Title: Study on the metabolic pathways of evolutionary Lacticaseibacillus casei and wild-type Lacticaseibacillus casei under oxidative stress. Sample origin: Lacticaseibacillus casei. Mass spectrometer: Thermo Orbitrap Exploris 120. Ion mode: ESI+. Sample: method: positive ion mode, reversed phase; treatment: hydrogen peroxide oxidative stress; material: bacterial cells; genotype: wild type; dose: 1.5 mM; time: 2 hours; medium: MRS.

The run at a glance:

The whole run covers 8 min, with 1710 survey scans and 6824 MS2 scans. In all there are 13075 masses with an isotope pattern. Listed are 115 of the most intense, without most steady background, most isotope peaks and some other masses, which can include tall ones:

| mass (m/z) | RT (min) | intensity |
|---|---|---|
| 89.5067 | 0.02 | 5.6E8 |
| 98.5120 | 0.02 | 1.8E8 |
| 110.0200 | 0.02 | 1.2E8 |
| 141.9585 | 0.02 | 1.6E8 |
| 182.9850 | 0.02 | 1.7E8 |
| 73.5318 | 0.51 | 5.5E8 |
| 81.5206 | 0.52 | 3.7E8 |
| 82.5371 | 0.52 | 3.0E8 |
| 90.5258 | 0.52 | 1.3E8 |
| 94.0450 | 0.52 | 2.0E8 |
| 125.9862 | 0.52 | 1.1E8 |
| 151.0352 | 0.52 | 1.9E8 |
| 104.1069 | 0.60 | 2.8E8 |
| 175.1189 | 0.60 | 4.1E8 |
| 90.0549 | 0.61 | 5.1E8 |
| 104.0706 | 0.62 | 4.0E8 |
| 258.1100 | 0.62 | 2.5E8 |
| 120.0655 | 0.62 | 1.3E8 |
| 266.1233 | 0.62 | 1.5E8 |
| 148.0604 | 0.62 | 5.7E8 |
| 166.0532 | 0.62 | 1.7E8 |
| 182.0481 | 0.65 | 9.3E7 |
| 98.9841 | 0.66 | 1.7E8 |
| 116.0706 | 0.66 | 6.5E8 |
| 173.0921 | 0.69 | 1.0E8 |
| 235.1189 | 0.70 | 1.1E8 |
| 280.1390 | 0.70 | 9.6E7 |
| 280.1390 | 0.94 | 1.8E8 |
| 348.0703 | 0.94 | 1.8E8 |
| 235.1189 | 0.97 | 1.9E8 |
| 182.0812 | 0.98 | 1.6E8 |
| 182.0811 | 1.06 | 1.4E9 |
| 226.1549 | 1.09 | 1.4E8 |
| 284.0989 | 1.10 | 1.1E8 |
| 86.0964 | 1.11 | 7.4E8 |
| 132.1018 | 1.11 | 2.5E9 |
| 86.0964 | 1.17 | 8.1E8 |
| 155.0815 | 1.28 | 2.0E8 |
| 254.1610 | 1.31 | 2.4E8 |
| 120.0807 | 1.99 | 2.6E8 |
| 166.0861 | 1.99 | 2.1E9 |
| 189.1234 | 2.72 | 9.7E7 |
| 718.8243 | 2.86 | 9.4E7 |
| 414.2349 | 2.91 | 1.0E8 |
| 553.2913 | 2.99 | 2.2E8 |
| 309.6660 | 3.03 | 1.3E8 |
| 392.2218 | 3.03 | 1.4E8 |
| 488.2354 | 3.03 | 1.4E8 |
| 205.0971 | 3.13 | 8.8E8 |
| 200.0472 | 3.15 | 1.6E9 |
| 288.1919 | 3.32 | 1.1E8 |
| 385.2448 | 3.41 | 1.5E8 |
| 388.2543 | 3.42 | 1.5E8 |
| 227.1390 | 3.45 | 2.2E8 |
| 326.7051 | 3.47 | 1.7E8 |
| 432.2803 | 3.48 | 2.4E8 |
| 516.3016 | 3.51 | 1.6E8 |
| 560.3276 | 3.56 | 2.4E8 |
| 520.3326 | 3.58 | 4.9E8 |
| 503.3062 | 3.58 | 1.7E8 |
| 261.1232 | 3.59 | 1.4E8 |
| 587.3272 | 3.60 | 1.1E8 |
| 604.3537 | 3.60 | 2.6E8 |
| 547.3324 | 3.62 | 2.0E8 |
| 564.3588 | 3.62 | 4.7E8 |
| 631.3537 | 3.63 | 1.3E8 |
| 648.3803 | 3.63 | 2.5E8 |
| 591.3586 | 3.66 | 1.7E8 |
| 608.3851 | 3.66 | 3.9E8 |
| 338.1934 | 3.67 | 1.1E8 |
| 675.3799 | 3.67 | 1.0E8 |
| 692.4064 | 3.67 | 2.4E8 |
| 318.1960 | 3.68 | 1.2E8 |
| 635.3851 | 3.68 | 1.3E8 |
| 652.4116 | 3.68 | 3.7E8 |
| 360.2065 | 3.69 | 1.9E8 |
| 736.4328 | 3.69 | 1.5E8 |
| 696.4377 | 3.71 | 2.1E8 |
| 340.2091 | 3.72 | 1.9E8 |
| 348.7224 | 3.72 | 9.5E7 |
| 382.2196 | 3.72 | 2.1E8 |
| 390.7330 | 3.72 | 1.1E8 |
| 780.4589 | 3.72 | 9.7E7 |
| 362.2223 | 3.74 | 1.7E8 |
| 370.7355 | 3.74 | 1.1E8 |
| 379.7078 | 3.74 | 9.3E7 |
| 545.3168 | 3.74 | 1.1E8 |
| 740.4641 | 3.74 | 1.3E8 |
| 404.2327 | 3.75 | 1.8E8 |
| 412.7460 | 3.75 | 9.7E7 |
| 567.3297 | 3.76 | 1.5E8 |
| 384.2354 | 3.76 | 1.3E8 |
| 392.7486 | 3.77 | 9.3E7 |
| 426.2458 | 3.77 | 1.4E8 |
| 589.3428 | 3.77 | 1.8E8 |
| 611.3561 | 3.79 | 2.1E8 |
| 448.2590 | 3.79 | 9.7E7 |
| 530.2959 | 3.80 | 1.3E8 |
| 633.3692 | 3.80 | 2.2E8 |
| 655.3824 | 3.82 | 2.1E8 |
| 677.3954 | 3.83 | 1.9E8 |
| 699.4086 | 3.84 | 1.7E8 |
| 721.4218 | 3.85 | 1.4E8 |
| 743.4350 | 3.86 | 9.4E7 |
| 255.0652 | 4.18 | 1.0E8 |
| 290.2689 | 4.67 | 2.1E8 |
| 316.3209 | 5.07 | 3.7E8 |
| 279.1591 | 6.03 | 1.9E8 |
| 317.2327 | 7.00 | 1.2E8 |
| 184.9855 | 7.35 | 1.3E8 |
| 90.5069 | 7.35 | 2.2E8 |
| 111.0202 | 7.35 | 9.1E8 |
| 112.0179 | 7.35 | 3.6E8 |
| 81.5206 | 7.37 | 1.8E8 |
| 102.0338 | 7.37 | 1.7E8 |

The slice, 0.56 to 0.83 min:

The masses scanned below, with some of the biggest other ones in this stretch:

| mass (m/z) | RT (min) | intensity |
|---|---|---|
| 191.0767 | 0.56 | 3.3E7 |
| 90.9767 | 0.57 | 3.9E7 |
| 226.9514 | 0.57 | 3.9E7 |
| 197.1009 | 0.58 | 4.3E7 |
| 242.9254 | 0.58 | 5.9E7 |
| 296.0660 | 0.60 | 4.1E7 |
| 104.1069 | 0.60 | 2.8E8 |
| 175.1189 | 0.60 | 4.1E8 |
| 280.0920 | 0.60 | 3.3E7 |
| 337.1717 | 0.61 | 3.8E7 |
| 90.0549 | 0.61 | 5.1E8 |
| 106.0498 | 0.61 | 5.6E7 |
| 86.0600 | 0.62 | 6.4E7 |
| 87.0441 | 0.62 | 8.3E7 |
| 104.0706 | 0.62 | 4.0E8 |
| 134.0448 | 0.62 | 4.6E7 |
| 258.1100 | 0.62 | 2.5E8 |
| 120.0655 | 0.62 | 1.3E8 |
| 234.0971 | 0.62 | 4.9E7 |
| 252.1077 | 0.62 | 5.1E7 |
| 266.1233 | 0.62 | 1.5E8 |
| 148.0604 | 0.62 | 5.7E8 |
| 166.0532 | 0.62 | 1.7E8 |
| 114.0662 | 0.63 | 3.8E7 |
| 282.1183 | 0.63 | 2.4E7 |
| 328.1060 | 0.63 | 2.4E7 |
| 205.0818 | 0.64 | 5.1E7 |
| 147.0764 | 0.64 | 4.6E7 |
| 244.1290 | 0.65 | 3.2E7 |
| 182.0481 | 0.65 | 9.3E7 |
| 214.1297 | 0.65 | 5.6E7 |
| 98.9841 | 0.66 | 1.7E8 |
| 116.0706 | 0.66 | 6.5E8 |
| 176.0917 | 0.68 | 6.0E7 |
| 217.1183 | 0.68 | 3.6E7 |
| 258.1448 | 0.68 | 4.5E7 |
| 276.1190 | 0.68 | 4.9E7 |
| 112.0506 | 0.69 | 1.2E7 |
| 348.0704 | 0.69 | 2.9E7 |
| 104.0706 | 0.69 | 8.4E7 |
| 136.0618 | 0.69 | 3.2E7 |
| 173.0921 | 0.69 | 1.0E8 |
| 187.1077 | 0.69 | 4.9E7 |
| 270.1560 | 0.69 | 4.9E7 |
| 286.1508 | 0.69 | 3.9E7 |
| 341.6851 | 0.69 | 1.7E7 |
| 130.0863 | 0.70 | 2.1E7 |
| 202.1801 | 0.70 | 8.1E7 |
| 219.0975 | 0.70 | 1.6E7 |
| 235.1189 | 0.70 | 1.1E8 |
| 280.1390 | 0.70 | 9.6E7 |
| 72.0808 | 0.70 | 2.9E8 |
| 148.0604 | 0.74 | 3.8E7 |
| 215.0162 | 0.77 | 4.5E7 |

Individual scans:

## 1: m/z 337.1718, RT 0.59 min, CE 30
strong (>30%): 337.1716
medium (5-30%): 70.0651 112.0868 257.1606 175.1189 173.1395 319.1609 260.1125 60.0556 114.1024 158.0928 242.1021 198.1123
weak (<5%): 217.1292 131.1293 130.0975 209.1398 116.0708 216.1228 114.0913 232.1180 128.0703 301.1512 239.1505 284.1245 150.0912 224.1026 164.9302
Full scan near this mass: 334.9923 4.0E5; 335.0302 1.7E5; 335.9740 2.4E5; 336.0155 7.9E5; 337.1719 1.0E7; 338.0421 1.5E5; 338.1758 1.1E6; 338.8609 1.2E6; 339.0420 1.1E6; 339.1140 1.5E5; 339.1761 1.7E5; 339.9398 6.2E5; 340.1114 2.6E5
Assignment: Likely formula C12H24N4O7 ([M+H]+, ion C12H25N4O7+).
Peaks:
- 70.0651 C4H8N+
- 112.0868 C5H10N3+
- 114.1024 C5H12N3+
- 116.0708 C5H10NO2+
- 128.0703 C6H10NO2+
- 130.0975 C5H12N3O+
- 131.1293 C5H15N4+
- 150.0912 C9H12NO+
- 158.0928 C6H12N3O2+
- 173.1395 C7H17N4O+
- 175.1189 C6H15N4O2+
- 198.1123 C10H16NO3+
- 209.1398 C10H17N4O+
- 216.1228 C10H18NO4+
- 217.1292 C8H17N4O3+
- 224.1026 C10H14N3O3+
- 232.1180 C10H18NO5+
- 239.1505 C11H19N4O2+
- 242.1021 C11H16NO5+
- 257.1606 C11H21N4O3+ (loss of CH4O4)
- 260.1125 C11H18NO6+ (loss of CH7N3O)
- 284.1245 C12H18N3O5+ (loss of 2 H2O + NH3)
- 301.1512 C12H21N4O5+ (loss of 2 H2O)
- 319.1609 C12H23N4O6+ (loss of H2O)
- 337.1716 C12H25N4O7+ (precursor)
Possible structures for C12H24N4O7 [M+H]+ (probability):
- N2-Fructopyranosylarginine, N=C(N)NCCCC(NCC1(O)OCC(O)C(O)C1O)C(=O)O: 0.22
- NC(N)=NCCCC(NCC(=O)C(O)C(O)C(O)CO)C(=O)O: 0.09
- NC(N)=NCCCC(NC1C(O)OC(CO)C(O)C1O)C(=O)O: 0.05
- other: 0.64

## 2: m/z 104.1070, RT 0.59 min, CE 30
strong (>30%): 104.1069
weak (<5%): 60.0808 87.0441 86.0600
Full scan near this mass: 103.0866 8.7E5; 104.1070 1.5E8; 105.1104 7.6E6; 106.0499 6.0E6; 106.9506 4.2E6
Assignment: The ion is C5H14NO+. Class: Organonitrogen compounds. Possibly formed in the source.
Peaks:
- 60.0808 C3H10N+ (loss of C2H4O)
- 104.1069 C5H14NO+ (precursor)

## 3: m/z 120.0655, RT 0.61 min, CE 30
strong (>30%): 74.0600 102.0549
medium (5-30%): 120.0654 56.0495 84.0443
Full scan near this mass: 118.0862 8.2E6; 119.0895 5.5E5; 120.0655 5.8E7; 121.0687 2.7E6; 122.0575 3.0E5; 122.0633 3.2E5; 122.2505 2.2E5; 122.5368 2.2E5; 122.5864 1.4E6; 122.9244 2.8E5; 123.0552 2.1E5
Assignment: The ion is C4H10NO3+.
Peaks:
- 56.0495 C3H6N+ (loss of CH2O2 + H2O)
- 74.0600 C3H8NO+ (loss of CH2O2)
- 84.0443 C4H6NO+ (loss of 2 H2O)
- 102.0549 C4H8NO2+ (loss of H2O)
- 120.0654 C4H10NO3+ (precursor)

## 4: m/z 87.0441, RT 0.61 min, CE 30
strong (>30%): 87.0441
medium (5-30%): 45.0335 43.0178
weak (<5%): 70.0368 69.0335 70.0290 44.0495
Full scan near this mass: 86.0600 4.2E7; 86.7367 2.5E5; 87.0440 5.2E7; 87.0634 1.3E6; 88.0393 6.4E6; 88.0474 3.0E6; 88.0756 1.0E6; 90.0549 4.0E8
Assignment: The ion is C4H7O2+.
Peaks:
- 43.0178 C2H3O+ (loss of C2H4O)
- 45.0335 C2H5O+ (loss of C2H2O)
- 69.0335 C4H5O+ (loss of H2O)
- 87.0441 C4H7O2+ (precursor)

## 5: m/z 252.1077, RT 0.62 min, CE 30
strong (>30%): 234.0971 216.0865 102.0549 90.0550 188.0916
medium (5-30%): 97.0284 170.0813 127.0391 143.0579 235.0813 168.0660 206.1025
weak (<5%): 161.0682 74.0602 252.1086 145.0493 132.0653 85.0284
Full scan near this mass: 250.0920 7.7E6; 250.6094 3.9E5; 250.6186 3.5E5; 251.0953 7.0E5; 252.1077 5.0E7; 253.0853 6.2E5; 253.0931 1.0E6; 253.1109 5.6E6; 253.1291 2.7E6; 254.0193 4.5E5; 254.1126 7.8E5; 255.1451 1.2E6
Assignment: Likely formula C9H17NO7 ([M+H]+, ion C9H18NO7+). Class: Carboxylic acids and derivatives.
Peaks:
- 90.0550 C3H8NO2+
- 97.0284 C5H5O2+
- 102.0549 C4H8NO2+
- 127.0391 C6H7O3+
- 168.0660 C8H10NO3+
- 170.0813 C8H12NO3+
- 188.0916 C8H14NO4+ (loss of CH2O2 + H2O)
- 206.1025 C8H16NO5+ (loss of CH2O2)
- 216.0865 C9H14NO5+ (loss of 2 H2O)
- 234.0971 C9H16NO6+ (loss of H2O)
- 235.0813 C9H15O7+ (loss of NH3)
- 252.1086 C9H18NO7+ (precursor)
Possible structures for C9H17NO7 [M+H]+ (probability):
- N-(1-Deoxy-1-fructosyl)alanine, CC(NCC1(O)OC(CO)C(O)C1O)C(=O)O: 0.21
- N-(1-deoxy-fructopyranos-1-yl)-alanine betaine, CC(NCC1(O)OCC(O)C(O)C1O)C(=O)O: 0.16
- CC(NC(C=O)C(O)C(O)C(O)CO)C(=O)O: 0.14
- CC(NCC(=O)C(O)C(O)C(O)CO)C(=O)O: 0.04
- other: 0.45

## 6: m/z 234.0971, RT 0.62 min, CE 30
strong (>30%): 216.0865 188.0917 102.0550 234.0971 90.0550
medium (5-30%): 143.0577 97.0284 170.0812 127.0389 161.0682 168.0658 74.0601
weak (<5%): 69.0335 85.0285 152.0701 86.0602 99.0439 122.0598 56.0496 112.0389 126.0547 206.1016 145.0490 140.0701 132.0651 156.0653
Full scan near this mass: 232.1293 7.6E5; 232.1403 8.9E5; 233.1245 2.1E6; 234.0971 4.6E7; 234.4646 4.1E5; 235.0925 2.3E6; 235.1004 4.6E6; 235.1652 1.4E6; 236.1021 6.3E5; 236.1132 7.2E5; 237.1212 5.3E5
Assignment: Elutes with scan 5, and the two masses fit one molecule, C9H17NO7, as [M+H]+ there and [M+H-H2O]+ here. The ion is then C9H16NO6+.
Peaks:
- 69.0335 C4H5O+
- 74.0601 C3H8NO+
- 90.0550 C3H8NO2+
- 97.0284 C5H5O2+
- 102.0550 C4H8NO2+
- 127.0389 C6H7O3+
- 168.0658 C8H10NO3+
- 170.0812 C8H12NO3+ (loss of CH2O2 + H2O)
- 188.0917 C8H14NO4+ (loss of CH2O2)
- 216.0865 C9H14NO5+ (loss of H2O)
- 234.0971 C9H16NO6+ (precursor)

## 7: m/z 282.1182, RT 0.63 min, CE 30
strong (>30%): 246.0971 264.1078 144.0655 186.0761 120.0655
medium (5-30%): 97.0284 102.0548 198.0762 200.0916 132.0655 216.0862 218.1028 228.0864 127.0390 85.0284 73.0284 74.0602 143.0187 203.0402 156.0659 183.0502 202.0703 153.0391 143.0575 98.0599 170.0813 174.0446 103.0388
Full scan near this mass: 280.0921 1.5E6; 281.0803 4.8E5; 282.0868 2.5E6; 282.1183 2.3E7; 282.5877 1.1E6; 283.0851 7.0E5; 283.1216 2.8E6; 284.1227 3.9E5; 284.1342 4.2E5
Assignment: Likely formula C10H19NO8 ([M+H]+, ion C10H20NO8+).
Peaks:
- 73.0284 C3H5O2+
- 74.0602 C3H8NO+
- 85.0284 C4H5O2+
- 97.0284 C5H5O2+
- 98.0599 C5H8NO+
- 102.0548 C4H8NO2+
- 103.0388 C4H7O3+
- 120.0655 C4H10NO3+
- 127.0390 C6H7O3+
- 132.0655 C5H10NO3+
- 144.0655 C6H10NO3+
- 153.0391 C4H9O6+
- 156.0659 C7H10NO3+
- 170.0813 C8H12NO3+
- 183.0502 C5H11O7+ (loss of C5H9NO)
- 186.0761 C8H12NO4+
- 198.0762 C9H12NO4+
- 200.0916 C9H14NO4+
- 202.0703 C8H12NO5+
- 216.0862 C9H14NO5+
- 218.1028 C9H16NO5+ (loss of CH2O2 + H2O)
- 228.0864 C10H14NO5+ (loss of 3 H2O)
- 246.0971 C10H16NO6+ (loss of 2 H2O)
- 264.1078 C10H18NO7+ (loss of H2O)
Possible structures for C10H19NO8 [M+H]+ (probability):
- CC(O)C(NCC1(O)OCC(O)C(O)C1O)C(=O)O: 0.09
- CC(O)C(NCC(=O)C(O)C(O)C(O)CO)C(=O)O: 0.06
- CC(O)C(NC(C=O)C(O)C(O)C(O)CO)C(=O)O (in silico): 0.06
- N-(1-Deoxy-1-fructosyl)threonine, CC(O)C(NCC1(O)OC(CO)C(O)C1O)C(=O)O: 0.04
- other: 0.75

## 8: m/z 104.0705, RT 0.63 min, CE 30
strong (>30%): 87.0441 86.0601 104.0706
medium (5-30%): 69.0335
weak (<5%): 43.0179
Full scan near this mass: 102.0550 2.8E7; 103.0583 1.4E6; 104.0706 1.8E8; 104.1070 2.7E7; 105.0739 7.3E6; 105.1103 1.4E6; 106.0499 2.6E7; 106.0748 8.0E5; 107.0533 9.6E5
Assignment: Likely gamma-Aminobutyric acid, NCCCC(=O)O (C4H9NO2, [M+H]+).
Peaks:
- 69.0335 C4H5O+ (loss of H2O + NH3)
- 86.0601 C4H8NO+ (loss of H2O)
- 87.0441 C4H7O2+ (loss of NH3)
- 104.0706 C4H10NO2+ (precursor)
Possible structures for C4H9NO2 [M+H]+ (probability):
- gamma-Aminobutyric acid, NCCCC(=O)O: 0.75
- other: 0.25

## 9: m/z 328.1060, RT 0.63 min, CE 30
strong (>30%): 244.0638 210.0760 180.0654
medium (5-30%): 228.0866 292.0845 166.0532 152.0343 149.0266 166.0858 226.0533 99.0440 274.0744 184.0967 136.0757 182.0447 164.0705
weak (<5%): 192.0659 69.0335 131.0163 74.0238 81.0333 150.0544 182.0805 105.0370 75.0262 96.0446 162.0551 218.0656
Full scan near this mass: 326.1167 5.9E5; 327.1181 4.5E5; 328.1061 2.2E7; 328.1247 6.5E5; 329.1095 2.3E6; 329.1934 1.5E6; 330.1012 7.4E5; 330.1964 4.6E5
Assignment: Likely formula C11H21NO8S ([M+H]+, ion C11H22NO8S+).
Peaks:
- 69.0335 C4H5O+
- 74.0238 C2H4NO2+
- 81.0333 C5H5O+
- 99.0440 C5H7O2+
- 131.0163 C5H7O2S+
- 136.0757 C8H10NO+
- 149.0266 C5H9O3S+
- 150.0544 C8H8NO2+
- 152.0343 C7H6NO3+
- 164.0705 C9H10NO2+
- 166.0532 C5H12NO3S+
- 166.0858 C9H12NO2+
- 180.0654 C9H10NO3+
- 182.0447 C8H8NO4+
- 184.0967 C9H14NO3+
- 192.0659 C10H10NO3+
- 210.0760 C10H12NO4+
- 226.0533 C10H12NO3S+
- 228.0866 C10H14NO5+
- 244.0638 C10H14NO4S+
- 274.0744 C11H16NO5S+ (loss of 3 H2O)
- 292.0845 C11H18NO6S+ (loss of 2 H2O)
Possible structures for C11H21NO8S [M+H]+ (probability):
- CS(=O)CCC(NCC(=O)C(O)C(O)C(O)CO)C(=O)O (in silico): 0.13
- other: 0.87

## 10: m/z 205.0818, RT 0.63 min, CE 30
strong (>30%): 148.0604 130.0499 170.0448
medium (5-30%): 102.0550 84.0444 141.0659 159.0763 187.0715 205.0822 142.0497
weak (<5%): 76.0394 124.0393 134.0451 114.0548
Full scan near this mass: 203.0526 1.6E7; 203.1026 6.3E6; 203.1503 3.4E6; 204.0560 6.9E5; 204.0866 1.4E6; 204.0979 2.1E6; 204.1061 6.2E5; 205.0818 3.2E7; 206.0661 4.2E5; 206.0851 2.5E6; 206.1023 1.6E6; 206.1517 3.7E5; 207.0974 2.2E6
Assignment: The ion is C7H13N2O5+.
Peaks:
- 76.0394 C2H6NO2+
- 84.0444 C4H6NO+
- 102.0550 C4H8NO2+
- 124.0393 C6H6NO2+
- 130.0499 C5H8NO3+ (loss of C2H5NO2)
- 141.0659 C6H9N2O2+ (loss of CH2O2 + H2O)
- 142.0497 C6H8NO3+ (loss of CH5NO2)
- 148.0604 C5H10NO4+ (loss of C2H3NO)
- 159.0763 C6H11N2O3+ (loss of CH2O2)
- 170.0448 C7H8NO4+ (loss of H2O + NH3)
- 187.0715 C7H11N2O4+ (loss of H2O)
- 205.0822 C7H13N2O5+ (precursor)

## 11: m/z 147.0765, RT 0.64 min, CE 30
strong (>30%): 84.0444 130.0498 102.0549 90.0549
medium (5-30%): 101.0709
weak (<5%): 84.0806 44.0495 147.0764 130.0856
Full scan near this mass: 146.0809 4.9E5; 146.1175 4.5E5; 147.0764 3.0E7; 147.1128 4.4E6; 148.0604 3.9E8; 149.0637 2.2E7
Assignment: Likely formula C5H10N2O3 ([M+H]+, ion C5H11N2O3+).
Peaks:
- 44.0495 C2H6N+
- 84.0444 C4H6NO+ (loss of CH5NO2)
- 90.0549 C3H8NO2+ (loss of C2H3NO)
- 101.0709 C4H9N2O+ (loss of CH2O2)
- 102.0549 C4H8NO2+ (loss of CH3NO)
- 130.0498 C5H8NO3+ (loss of NH3)
- 147.0764 C5H11N2O3+ (precursor)
Possible structures for C5H10N2O3 [M+H]+ (probability):
- Glycyl-Alanine, CC(NC(=O)CN)C(=O)O: 0.07
- Glutamine, NC(=O)CCC(N)C(=O)O: 0.05
- other: 0.88

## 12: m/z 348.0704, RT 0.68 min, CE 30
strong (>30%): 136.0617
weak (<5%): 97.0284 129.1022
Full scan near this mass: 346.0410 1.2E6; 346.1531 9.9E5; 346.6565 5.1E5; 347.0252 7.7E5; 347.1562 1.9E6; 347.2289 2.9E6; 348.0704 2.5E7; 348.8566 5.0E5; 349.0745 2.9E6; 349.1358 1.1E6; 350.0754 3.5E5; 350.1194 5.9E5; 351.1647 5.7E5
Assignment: Tentatively adenosine 5'-monophosphate, Nc1ncnc2c1ncn2C1OC(COP(=O)(O)O)C(O)C1O or a related isomer (C10H14N5O7P, [M+H]+).
Peaks:
- 97.0284 C5H5O2+
- 136.0617 C5H6N5+
Possible structures for C10H14N5O7P [M+H]+ (probability):
- adenosine 5'-monophosphate, Nc1ncnc2c1ncn2C1OC(COP(=O)(O)O)C(O)C1O: 0.48
- 2'-Adenylic acid, Nc1ncnc2c1ncn2C1OC(CO)C(O)C1OP(=O)(O)O: 0.06
- 7-(5-O-phosphono-ribofuranosyl)-7H-purin-2-amine, N=c1nc2ncn(C3OC(COP(=O)(O)O)C(O)C3O)c2c[nH]1: 0.05
- 3'-AMP, Nc1ncnc2c1ncn2C1OC(CO)C(OP(=O)(O)O)C1O: 0.04
- Alpha-adenosine monophosphate, Nc1ncnc2ncn(C3OC(COP(=O)(O)O)C(O)C3O)c12: 0.04
- other: 0.33

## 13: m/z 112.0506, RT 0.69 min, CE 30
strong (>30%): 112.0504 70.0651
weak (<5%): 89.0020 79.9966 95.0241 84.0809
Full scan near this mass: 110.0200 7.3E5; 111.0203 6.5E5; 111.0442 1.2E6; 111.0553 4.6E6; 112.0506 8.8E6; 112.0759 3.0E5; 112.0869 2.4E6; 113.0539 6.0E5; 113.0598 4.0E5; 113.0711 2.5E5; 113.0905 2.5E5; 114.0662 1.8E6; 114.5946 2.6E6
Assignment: The ion is C4H6N3O+. Possibly formed in the source.

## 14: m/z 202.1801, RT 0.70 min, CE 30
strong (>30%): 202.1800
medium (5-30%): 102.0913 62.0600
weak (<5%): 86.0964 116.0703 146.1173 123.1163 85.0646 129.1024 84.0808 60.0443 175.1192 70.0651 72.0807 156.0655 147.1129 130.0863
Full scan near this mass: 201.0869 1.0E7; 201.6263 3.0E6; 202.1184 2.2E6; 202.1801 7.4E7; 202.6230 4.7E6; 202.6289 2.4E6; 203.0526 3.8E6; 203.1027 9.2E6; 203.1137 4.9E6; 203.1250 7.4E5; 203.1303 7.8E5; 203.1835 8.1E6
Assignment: Likely 4-Hydroxy-1-(2-hydroxyethyl)-2,2,6,6-tetramethylpiperidine, CC1(C)CC(O)CC(C)(C)N1CCO (C11H23NO2, [M+H]+). Class: Piperidines.
Peaks:
- 62.0600 C2H8NO+
- 85.0646 C5H9O+
- 86.0964 C5H12N+
- 102.0913 C5H12NO+
- 116.0703 C5H10NO2+ (loss of C6H14)
- 123.1163 C9H15+
- 146.1173 C7H16NO2+ (loss of C4H8)
- 202.1800 C11H24NO2+ (precursor)
Possible structures for C11H23NO2 [M+H]+ (probability):
- 4-Hydroxy-1-(2-hydroxyethyl)-2,2,6,6-tetramethylpiperidine, CC1(C)CC(O)CC(C)(C)N1CCO: 0.77
- 1-(2-hydroxyethyl)-2,2,5,6-tetramethylpiperidin-4-ol, CC1C(O)CC(C)(C)N(CCO)C1C: 0.04
- 1-(2-hydroxyethyl)-2,2,5,5-tetramethylpiperidin-4-ol, CC1(C)CN(CCO)C(C)(C)CC1O: 0.04
- other: 0.15

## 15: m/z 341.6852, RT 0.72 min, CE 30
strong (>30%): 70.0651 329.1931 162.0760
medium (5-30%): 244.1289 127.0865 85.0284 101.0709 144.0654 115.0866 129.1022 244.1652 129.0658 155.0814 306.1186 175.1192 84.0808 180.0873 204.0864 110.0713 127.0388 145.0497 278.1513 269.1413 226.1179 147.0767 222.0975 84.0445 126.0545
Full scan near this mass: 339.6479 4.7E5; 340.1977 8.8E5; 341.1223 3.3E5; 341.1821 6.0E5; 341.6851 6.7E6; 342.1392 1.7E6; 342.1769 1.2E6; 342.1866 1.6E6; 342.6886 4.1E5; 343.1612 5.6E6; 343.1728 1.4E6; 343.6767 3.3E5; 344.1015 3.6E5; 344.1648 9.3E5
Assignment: Reads as multiply charged ion. Another ion of the same compound would help confirm this.

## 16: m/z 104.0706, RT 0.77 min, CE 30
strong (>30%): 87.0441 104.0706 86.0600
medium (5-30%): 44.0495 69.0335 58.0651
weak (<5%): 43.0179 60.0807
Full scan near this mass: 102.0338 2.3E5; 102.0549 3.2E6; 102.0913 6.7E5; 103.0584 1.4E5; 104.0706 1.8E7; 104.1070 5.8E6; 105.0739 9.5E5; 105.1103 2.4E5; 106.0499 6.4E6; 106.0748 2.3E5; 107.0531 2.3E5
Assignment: [M+H]+ of gamma-Aminobutyric acid (C4H9NO2); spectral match. NCCCC(=O)O The spectrum does not separate it from 3-aminoisobutanoic acid (CC(CN)C(=O)O).
Peaks:
- 58.0651 C3H8N+ (loss of CH2O2)
- 60.0807 C3H10N+ (loss of CO2)
- 69.0335 C4H5O+ (loss of H2O + NH3)
- 86.0600 C4H8NO+ (loss of H2O)
- 87.0441 C4H7O2+ (loss of NH3)
- 104.0706 C4H10NO2+ (precursor)

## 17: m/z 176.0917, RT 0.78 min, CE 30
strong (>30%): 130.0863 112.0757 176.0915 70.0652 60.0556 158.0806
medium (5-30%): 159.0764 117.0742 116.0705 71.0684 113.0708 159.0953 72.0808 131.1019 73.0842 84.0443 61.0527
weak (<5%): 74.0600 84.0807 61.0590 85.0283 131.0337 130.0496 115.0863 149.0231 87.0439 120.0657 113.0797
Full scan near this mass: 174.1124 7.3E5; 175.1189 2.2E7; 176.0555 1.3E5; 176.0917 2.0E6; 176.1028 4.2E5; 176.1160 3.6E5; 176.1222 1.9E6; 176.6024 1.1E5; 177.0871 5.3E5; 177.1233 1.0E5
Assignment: Likely formula C7H13NO4 ([M+H]+, ion C7H14NO4+).
Peaks:
- 70.0652 C4H8N+
- 72.0808 C4H10N+
- 74.0600 C3H8NO+
- 84.0443 C4H6NO+ (loss of C3H8O3)
- 112.0757 C6H10NO+ (loss of CH2O2 + H2O)
- 116.0705 C5H10NO2+ (loss of C2H4O2)
- 130.0863 C6H12NO2+ (loss of CH2O2)
- 158.0806 C7H12NO3+ (loss of H2O)
- 176.0915 C7H14NO4+ (precursor)
Possible structures for C7H13NO4 [M+H]+ (probability):
- 2-(ethylamino)pentanedioic acid, CCNC(CCC(=O)O)C(=O)O: 0.11
- other: 0.89

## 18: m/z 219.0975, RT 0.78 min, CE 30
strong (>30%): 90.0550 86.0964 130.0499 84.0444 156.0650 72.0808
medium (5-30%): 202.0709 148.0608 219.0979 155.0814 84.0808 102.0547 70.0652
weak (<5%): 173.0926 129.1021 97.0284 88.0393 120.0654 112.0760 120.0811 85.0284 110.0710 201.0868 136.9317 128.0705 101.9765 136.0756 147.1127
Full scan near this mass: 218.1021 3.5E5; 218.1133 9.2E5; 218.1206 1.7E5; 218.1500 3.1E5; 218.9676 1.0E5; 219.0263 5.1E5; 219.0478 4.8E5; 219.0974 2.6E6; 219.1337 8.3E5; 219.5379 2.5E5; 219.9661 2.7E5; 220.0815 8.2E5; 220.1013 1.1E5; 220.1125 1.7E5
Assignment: Likely formula C8H14N2O5 ([M+H]+, ion C8H15N2O5+).
Peaks:
- 70.0652 C4H8N+
- 72.0808 C4H10N+
- 84.0444 C4H6NO+
- 84.0808 C5H10N+
- 86.0964 C5H12N+
- 88.0393 C3H6NO2+
- 90.0550 C3H8NO2+
- 97.0284 C5H5O2+
- 102.0547 C4H8NO2+
- 129.1021 C6H13N2O+ (loss of C2H2O4)
- 130.0499 C5H8NO3+ (loss of C3H7NO2)
- 148.0608 C5H10NO4+ (loss of C3H5NO)
- 155.0814 C7H11N2O2+ (loss of CH2O2 + H2O)
- 156.0650 C7H10NO3+ (loss of CH5NO2)
- 173.0926 C7H13N2O3+ (loss of CH2O2)
- 202.0709 C8H12NO5+ (loss of NH3)
- 219.0979 C8H15N2O5+ (precursor)
Possible structures for C8H14N2O5 [M+H]+ (probability):
- CC(NC(=O)CCC(N)C(=O)O)C(=O)O: 0.20
- other: 0.80

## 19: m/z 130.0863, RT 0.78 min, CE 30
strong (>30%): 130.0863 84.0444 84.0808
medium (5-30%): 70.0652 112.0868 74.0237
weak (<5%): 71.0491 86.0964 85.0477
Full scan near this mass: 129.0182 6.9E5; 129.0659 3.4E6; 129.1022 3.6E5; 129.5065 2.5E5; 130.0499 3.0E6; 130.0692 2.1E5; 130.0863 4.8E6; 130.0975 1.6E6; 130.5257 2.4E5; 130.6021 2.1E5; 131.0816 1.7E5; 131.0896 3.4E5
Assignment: Likely formula C6H11NO2 ([M+H]+, ion C6H12NO2+).
Peaks:
- 70.0652 C4H8N+ (loss of C2H4O2)
- 74.0237 C2H4NO2+ (loss of C4H8)
- 84.0444 C4H6NO+ (loss of C2H6O)
- 84.0808 C5H10N+ (loss of CH2O2)
- 130.0863 C6H12NO2+ (precursor)
Possible structures for C6H11NO2 [M+H]+ (probability):
- Pipecolic acid, O=C(O)C1CCCCN1: 0.34
- other: 0.66

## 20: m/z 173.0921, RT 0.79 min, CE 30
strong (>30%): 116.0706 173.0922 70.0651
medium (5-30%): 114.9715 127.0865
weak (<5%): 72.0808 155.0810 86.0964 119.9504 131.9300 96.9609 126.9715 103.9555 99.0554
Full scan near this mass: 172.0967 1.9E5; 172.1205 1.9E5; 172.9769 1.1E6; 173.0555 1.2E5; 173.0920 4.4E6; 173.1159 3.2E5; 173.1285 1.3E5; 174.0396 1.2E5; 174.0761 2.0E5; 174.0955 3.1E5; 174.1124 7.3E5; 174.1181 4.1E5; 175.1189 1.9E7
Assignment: The ion is C7H13N2O3+. Possibly formed in the source.
Peaks:
- 70.0651 C4H8N+
- 116.0706 C5H10NO2+ (loss of C2H3NO)
- 127.0865 C6H11N2O+ (loss of CH2O2)
- 173.0922 C7H13N2O3+ (precursor)

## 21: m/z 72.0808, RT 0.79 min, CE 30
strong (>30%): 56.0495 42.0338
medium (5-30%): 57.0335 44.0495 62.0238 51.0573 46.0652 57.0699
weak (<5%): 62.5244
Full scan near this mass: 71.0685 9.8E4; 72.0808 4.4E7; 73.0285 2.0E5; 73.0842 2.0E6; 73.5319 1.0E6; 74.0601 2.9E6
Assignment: Likely formula C4H9N ([M+H]+, ion C4H10N+).
Peaks:
- 42.0338 C2H4N+ (loss of C2H6)
- 44.0495 C2H6N+ (loss of C2H4)
- 46.0652 C2H8N+ (loss of C2H2)
- 56.0495 C3H6N+ (loss of CH4)
Possible structures for C4H9N [M+H]+ (probability):
- N-methylpropan-2-imine, CN=C(C)C: 0.06
- Pyrrolidine, C1CCNC1: 0.03
- N,N-dimethylethenamine, C=CN(C)C (in silico): 0.03
- 1,2-dimethylaziridine, CC1CN1C: 0.03
- other: 0.85

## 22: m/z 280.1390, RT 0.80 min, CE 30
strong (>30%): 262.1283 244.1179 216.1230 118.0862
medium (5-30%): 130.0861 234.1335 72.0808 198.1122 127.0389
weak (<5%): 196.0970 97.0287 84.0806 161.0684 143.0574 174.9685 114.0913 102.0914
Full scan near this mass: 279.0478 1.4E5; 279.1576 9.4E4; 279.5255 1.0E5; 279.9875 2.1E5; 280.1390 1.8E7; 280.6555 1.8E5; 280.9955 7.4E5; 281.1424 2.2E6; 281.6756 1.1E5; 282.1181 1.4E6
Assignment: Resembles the [M+H]+ spectrum of a known compound (CC(C)CC(NC(C=O)C(O)C(O)C(O)CO)C(=O)O, m/z 294.1547); the precursor differs by -CH2. Ion C11H22NO7+, neutral C11H21NO7. Most simply one CH2 fewer (demethylated form or lower homolog), position undetermined. The formula is firmer than the structure.
Peaks:
- 72.0808 C4H10N+
- 97.0287 C5H5O2+
- 114.0913 C6H12NO+
- 118.0862 C5H12NO2+
- 127.0389 C6H7O3+
- 196.0970 C10H14NO3+
- 198.1122 C10H16NO3+
- 216.1230 C10H18NO4+ (loss of CH2O2 + H2O)
- 234.1335 C10H20NO5+ (loss of CH2O2)
- 244.1179 C11H18NO5+ (loss of 2 H2O)
- 262.1283 C11H20NO6+ (loss of H2O)

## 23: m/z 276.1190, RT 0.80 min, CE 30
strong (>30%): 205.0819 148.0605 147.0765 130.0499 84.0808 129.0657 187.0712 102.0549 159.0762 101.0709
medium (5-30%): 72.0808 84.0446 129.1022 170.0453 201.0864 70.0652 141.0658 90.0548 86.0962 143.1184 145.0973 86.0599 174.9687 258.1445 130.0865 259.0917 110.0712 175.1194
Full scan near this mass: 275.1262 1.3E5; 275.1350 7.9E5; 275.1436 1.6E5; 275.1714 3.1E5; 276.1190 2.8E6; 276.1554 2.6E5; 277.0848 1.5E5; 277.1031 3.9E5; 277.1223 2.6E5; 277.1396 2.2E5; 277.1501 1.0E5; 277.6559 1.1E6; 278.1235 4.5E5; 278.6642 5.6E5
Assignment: The ion is C10H18N3O6+.
Peaks:
- 70.0652 C4H8N+
- 72.0808 C4H10N+
- 84.0446 C4H6NO+
- 84.0808 C5H10N+
- 86.0599 C4H8NO+
- 86.0962 C5H12N+
- 90.0548 C3H8NO2+
- 101.0709 C4H9N2O+
- 102.0549 C4H8NO2+
- 110.0712 C5H8N3+
- 129.0657 C5H9N2O2+
- 129.1022 C6H13N2O+
- 130.0499 C5H8NO3+
- 130.0865 C6H12NO2+
- 141.0658 C6H9N2O2+
- 143.1184 C7H15N2O+
- 145.0973 C6H13N2O2+
- 147.0765 C5H11N2O3+
- 148.0605 C5H10NO4+
- 159.0762 C6H11N2O3+
- 170.0453 C7H8NO4+
- 187.0712 C7H11N2O4+ (loss of C3H7NO2)
- 201.0864 C8H13N2O4+ (loss of C2H5NO2)
- 205.0819 C7H13N2O5+ (loss of C3H5NO)
- 259.0917 C10H15N2O6+ (loss of NH3)

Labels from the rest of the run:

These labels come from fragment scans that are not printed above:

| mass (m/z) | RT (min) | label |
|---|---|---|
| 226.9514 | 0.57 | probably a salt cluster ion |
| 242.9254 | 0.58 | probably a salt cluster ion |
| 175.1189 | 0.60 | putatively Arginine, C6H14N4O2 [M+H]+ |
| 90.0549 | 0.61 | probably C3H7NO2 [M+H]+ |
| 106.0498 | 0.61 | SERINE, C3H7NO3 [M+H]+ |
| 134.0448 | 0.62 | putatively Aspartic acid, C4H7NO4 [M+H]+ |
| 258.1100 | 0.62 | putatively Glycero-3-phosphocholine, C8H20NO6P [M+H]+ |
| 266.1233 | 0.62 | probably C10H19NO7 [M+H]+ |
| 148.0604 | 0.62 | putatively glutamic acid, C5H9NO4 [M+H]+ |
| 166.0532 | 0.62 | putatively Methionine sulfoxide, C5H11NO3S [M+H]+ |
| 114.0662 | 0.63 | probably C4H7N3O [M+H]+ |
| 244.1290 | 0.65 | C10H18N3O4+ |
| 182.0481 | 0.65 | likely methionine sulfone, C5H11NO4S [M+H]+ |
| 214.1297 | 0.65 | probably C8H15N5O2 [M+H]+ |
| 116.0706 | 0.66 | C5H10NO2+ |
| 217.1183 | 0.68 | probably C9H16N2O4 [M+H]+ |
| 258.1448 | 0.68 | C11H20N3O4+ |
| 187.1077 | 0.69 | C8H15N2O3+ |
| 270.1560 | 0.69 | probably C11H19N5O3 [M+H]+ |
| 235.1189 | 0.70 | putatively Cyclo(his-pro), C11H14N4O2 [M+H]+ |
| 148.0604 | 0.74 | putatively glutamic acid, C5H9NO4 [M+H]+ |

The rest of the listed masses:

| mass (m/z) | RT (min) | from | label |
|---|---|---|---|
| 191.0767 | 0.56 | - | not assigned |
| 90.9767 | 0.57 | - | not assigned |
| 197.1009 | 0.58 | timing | probably [M+Na]+ of the molecule that gives 175.1189 (putatively Arginine) |
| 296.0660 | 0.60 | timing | probably [M+K]+ of the molecule that gives 258.1100 (putatively Glycero-3-phosphocholine) |
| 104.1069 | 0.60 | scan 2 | C5H14NO+ |
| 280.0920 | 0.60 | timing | probably [M+Na]+ of the molecule that gives 258.1100 (putatively Glycero-3-phosphocholine) |
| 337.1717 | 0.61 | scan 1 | probably C12H24N4O7 [M+H]+ |
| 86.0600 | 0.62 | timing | probably [M+H-H2O]+ of the molecule that gives 104.0706 (likely gamma-Aminobutyric acid) |
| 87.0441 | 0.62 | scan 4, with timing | probably [M+H-NH3]+ of the molecule that gives 104.0706 (likely gamma-Aminobutyric acid) |
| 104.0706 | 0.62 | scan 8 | likely gamma-Aminobutyric acid, C4H9NO2 [M+H]+ |
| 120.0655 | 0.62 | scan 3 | C4H10NO3+ |
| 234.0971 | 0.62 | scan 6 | C9H16NO6+ |
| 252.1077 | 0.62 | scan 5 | probably C9H17NO7 [M+H]+ |
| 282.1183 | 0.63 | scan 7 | probably C10H19NO8 [M+H]+ |
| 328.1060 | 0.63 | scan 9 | probably C11H21NO8S [M+H]+ |
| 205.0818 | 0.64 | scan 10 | C7H13N2O5+ |
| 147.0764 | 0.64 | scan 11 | probably C5H10N2O3 [M+H]+ |
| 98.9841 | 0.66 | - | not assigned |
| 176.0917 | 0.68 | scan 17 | probably C7H13NO4 [M+H]+ |
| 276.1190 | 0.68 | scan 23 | C10H18N3O6+ |
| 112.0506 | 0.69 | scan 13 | probably C4H6N3O+ |
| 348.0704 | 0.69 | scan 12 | tentatively adenosine 5'-monophosphate or an isomer, C10H14N5O7P [M+H]+ |
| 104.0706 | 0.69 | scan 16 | putatively gamma-Aminobutyric acid or an isomer, C4H9NO2 [M+H]+ |
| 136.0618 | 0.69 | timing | probably an in-source fragment of the molecule that gives 348.0704 (tentatively adenosine 5'-monophosphate or an isomer) |
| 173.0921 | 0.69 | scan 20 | C7H13N2O3+ |
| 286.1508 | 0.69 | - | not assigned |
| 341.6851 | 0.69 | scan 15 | probably a multiply charged ion |
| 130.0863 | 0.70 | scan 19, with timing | C6H12NO2+, probably an in-source fragment of the molecule that gives 280.1390 (C11H21NO7) |
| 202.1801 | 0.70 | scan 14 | likely 4-Hydroxy-1-(2-hydroxyethyl)-2,2,6,6-tetramethylpiperidine, C11H23NO2 [M+H]+, usually a lab contaminant |
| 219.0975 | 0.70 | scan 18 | probably C8H14N2O5 [M+H]+ |
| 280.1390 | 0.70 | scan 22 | probably C11H21NO7 [M+H]+ |
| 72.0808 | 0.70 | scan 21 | probably C4H9N [M+H]+ |
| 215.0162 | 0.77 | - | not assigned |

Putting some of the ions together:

- At 0.60 min, 2 masses probably come from one molecule, putatively Arginine (C6H14N4O2): 175.1189 [M+H]+ and 197.1009 [M+Na]+.
- At 0.62 min, 3 masses probably come from one molecule, likely gamma-Aminobutyric acid (C4H9NO2): 104.0706 [M+H]+, 86.0600 [M+H-H2O]+ and 87.0441 [M+H-NH3]+.
- At 0.62 min, 3 masses probably come from one molecule, putatively Glycero-3-phosphocholine (C8H20NO6P): 258.1100 [M+H]+, 280.0920 [M+Na]+ and 296.0660 [M+K]+.
- At 0.69 min, 2 masses probably come from one molecule, tentatively adenosine 5'-monophosphate or an isomer (C10H14N5O7P): 348.0704 [M+H]+ and 136.0618 fragment.
- At 0.70 min, 2 masses probably come from one molecule, C11H21NO7: 280.1390 [M+H]+ and 130.0863 fragment.